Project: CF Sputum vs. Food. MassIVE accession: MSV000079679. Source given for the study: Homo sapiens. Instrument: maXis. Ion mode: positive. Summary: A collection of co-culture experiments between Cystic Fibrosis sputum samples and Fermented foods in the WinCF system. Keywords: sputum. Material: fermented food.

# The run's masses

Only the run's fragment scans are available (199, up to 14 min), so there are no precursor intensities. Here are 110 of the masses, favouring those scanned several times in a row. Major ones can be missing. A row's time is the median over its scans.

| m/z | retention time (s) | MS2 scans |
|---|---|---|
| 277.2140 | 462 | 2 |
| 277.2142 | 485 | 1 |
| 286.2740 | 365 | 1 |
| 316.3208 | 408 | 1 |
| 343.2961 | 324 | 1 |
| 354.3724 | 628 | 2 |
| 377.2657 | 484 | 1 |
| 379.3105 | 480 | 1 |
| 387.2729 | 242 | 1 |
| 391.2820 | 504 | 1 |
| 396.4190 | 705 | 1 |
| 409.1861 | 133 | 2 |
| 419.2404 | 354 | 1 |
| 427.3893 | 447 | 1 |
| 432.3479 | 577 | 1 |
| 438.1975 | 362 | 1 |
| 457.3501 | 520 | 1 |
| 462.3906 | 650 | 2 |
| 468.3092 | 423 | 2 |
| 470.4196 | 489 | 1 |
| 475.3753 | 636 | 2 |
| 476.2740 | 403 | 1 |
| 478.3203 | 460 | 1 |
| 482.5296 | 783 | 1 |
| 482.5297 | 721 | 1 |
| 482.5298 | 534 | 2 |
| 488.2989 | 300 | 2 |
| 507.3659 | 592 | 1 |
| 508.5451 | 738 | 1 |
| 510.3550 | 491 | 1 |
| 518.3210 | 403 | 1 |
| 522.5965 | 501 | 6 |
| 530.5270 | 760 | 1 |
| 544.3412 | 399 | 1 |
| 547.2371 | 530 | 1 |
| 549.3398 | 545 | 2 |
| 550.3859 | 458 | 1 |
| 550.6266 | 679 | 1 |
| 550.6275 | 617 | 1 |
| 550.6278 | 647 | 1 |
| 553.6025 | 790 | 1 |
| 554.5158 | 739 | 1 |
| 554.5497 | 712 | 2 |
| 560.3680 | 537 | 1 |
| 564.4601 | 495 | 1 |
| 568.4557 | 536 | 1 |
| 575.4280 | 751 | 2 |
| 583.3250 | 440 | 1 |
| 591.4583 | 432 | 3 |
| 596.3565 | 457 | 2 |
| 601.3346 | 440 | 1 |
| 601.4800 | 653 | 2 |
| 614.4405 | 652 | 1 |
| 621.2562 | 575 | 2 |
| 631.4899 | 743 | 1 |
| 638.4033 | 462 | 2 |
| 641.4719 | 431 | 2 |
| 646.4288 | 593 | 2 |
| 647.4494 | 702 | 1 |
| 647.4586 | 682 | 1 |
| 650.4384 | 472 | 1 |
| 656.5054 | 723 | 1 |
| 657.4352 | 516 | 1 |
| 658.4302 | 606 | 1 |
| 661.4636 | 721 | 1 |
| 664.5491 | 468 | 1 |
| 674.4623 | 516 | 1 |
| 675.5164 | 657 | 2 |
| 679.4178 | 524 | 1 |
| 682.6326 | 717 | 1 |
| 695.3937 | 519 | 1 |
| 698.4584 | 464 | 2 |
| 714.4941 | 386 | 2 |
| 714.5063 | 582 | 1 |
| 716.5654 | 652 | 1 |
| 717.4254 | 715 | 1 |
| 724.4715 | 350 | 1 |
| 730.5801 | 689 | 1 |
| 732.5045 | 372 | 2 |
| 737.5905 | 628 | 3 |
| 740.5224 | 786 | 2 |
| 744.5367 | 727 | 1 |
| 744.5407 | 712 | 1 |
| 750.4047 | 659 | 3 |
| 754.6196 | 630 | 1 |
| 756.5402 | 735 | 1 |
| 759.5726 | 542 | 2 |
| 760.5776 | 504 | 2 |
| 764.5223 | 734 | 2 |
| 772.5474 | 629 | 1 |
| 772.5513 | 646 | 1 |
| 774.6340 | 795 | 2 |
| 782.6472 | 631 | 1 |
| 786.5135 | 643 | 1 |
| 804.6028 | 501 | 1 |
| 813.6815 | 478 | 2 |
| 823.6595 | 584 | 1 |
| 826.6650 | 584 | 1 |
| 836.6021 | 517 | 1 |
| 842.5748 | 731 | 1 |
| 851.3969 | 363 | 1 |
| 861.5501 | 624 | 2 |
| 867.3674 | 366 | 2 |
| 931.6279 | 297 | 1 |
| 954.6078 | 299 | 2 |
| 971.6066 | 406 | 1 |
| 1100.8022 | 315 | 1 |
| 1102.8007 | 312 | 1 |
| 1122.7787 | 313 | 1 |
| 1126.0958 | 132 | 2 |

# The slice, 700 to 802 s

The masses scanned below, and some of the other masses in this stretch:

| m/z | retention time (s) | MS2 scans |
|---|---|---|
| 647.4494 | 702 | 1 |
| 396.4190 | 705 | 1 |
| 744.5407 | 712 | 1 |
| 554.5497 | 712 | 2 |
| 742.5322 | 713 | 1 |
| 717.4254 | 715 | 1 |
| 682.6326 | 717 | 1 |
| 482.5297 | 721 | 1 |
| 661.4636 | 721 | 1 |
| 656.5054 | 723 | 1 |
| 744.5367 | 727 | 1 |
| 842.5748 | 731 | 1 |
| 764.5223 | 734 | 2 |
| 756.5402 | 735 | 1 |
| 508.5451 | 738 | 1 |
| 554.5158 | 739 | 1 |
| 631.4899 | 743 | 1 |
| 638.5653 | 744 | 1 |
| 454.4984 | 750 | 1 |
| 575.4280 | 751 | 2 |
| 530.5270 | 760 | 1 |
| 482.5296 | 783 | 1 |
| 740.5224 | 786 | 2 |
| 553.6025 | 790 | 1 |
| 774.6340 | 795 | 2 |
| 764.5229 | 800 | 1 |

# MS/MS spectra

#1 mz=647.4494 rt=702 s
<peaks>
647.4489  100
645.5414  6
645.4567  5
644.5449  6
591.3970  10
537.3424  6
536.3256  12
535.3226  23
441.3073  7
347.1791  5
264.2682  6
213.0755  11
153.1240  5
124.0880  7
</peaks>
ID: Ion formula probably C36H64NaO8+. This ion alone may not settle the call.

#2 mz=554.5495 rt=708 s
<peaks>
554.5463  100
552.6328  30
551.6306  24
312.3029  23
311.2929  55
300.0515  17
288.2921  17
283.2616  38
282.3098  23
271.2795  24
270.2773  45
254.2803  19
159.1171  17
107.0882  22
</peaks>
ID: Low-mass fragments fit 159.1171 C12H15+.

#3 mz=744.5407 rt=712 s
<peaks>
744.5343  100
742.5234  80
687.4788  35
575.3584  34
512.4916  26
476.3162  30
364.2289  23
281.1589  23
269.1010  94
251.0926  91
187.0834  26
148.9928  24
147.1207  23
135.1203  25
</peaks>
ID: Unknown.

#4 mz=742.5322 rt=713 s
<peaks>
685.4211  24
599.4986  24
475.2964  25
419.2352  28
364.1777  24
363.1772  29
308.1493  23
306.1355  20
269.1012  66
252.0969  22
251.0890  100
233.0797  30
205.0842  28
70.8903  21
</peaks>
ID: Unknown.

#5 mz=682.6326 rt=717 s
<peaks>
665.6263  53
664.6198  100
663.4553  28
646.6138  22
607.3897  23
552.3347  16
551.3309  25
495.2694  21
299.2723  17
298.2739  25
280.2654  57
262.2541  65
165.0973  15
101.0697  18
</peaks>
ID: The ion is C42H84NO5+.

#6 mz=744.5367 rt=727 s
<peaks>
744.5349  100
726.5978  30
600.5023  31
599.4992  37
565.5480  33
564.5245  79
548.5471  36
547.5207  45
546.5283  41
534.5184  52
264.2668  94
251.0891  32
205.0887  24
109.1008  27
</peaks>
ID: Low-mass fragments fit 109.1008 C8H13+.

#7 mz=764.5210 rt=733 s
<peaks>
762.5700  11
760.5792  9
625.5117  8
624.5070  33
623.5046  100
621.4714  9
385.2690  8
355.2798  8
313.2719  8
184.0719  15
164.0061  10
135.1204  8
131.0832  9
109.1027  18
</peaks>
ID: The ion is C43H75NO8P+. Confidence 1.00. Class: Glycerophospholipids.
Annotated peaks: 623.5046 C41H67O4+ loss of C2H8NO4P

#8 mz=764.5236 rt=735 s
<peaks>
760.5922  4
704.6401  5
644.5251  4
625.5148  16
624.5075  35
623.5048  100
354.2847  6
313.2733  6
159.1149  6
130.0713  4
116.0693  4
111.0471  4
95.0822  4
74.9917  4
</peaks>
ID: [M+H]+ of PE 38:6, C43H74NO8P (rule-based lipid annotation).
Annotated peaks: 644.5251 C40H70NO5+ loss of C3H5O3P; 623.5048 C41H67O4+ loss of C2H8NO4P; 313.2733 C19H37O3+

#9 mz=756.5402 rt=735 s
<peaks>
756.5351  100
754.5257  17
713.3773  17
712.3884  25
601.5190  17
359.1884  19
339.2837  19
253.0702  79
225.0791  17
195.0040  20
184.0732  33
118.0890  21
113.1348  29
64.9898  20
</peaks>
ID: No annotation.

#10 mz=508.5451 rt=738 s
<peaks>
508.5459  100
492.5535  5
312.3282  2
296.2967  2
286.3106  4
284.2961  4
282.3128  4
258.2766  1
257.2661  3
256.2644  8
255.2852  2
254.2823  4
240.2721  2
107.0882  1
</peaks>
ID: The ion is C34H70NO+.

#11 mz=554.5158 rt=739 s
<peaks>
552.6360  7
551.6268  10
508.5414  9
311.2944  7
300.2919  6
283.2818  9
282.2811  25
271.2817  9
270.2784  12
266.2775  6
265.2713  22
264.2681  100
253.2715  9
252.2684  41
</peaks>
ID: Probably Cer 34:1;O3, C34H67NO4, as [M+H]+. Confidence 0.75.
Annotated peaks: 311.2944 C20H39O2+; 270.2784 C17H36NO+; 264.2681 C18H34N+; 252.2684 C17H34N+

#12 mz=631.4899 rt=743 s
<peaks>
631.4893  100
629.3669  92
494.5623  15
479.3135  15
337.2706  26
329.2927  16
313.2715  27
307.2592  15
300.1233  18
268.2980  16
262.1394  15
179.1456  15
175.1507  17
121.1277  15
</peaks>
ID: No annotation.

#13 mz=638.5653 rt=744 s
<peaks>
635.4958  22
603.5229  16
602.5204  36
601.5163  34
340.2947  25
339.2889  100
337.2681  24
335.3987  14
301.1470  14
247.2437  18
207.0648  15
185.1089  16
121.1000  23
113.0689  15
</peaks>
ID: No annotation.

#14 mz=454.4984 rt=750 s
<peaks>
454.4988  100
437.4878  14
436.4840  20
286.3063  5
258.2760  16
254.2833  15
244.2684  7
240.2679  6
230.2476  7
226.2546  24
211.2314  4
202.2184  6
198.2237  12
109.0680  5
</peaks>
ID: Ion formula probably C30H64NO+.

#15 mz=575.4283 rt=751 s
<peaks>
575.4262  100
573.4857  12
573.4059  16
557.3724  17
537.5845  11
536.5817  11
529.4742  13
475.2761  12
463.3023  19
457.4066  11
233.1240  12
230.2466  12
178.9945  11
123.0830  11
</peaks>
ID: Ion formula probably C33H60NaO6+. This ion alone may not settle the call.

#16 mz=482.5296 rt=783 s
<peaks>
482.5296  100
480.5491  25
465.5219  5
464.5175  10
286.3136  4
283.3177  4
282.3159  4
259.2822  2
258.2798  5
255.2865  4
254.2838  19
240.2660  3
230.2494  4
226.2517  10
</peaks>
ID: Ion formula probably C32H68NO+. This spectrum alone may not be enough to confirm it.

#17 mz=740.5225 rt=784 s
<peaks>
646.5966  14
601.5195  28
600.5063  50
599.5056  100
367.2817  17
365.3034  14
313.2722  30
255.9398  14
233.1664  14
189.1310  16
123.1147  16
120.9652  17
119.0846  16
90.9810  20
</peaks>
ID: Fragments are those of a phosphatidylethanolamine. Mass fits PE 36:4, C41H74NO8P, as [M+H]+. Sum composition; the individual chains are not resolved.
Annotated peaks: 601.5195 C39H69O4+ loss of C2H6NO4P; 599.5056 C39H67O4+ loss of C2H8NO4P

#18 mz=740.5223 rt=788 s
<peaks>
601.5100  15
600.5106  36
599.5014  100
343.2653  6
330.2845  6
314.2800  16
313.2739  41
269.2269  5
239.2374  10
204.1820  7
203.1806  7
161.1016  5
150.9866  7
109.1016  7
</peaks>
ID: Level 3: PE 36:4 | C41H74NO8P | [M+H]+.
Annotated peaks: 600.5106 C35H71NO4P+ loss of C6H4O4; 599.5014 C39H67O4+ loss of C2H8NO4P; 343.2653 C23H35O2+; 313.2739 C19H37O3+; 269.2269 C20H29+; 239.2374 C16H31O+; 203.1806 C15H23+; 109.1016 C8H13+

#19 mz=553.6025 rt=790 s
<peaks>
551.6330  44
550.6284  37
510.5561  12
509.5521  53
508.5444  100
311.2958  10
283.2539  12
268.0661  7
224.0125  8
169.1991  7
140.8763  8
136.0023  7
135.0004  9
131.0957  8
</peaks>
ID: Ion formula probably C36H77N2O+. Confidence 0.58.
Annotated peaks: 508.5444 C34H70NO+ loss of C2H7N

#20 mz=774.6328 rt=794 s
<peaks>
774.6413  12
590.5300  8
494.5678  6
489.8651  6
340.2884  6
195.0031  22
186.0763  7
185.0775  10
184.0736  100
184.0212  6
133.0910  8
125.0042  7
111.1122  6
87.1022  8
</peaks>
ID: Lipid: PC O-36:1 (C44H88NO7P, [M+H]+).
Annotated peaks: 774.6413 C44H89NO7P+ (precursor); 590.5300 C34H73NO4P+ loss of C10H16O3; 494.5678 C34H72N+; 184.0736 C5H15NO4P+

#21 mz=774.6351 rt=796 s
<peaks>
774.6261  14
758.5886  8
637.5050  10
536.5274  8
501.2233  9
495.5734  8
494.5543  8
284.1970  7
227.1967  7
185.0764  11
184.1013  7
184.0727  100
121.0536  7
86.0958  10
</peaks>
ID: Lipid: PC O-36:1 (C44H88NO7P, [M+H]+).
Annotated peaks: 184.0727 C5H15NO4P+; 86.0958 C5H12N+

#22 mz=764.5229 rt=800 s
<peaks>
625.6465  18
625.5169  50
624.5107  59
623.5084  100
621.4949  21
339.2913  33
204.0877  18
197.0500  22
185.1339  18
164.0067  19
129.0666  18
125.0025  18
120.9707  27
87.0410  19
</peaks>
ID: Level 3: PE 38:6 | C43H74NO8P | [M+H]+.
Annotated peaks: 625.5169 C41H69O4+ loss of C2H6NO4P; 624.5107 C37H71NO4P+ loss of C6H4O4; 339.2913 C21H39O3+; 204.0877 C8H14NO5+

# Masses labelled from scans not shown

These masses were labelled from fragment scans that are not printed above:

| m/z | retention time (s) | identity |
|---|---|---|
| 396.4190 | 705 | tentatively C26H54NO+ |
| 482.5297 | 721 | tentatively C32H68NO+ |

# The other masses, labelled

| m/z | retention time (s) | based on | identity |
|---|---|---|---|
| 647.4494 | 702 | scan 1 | tentatively C36H64NaO8+ |
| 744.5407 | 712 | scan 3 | unlabelled |
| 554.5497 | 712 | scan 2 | unlabelled |
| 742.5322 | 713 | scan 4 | unlabelled |
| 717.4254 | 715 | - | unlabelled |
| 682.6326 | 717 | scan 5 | probably C42H84NO5+ |
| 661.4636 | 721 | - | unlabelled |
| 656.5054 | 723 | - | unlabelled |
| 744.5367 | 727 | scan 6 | unlabelled |
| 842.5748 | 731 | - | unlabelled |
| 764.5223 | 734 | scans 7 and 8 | PE 38:6, C43H74NO8P [M+H]+ |
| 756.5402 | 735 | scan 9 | unlabelled |
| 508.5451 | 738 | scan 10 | probably C34H70NO+ |
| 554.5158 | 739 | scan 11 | likely Cer 34:1;O3, C34H67NO4 [M+H]+ |
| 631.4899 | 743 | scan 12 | unlabelled |
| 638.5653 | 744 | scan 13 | unlabelled |
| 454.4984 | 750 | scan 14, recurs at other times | tentatively C30H64NO+ (perhaps background, or a peak's tail) |
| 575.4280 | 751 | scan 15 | tentatively C33H60NaO6+ |
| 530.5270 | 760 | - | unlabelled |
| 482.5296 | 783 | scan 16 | tentatively C32H68NO+ |
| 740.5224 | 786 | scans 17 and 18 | PE 36:4, C41H74NO8P [M+H]+ |
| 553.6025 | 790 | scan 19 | tentatively C36H77N2O+ |
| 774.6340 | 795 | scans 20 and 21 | PC O-36:1, C44H88NO7P [M+H]+ |
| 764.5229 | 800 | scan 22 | PE 38:6, C43H74NO8P [M+H]+ |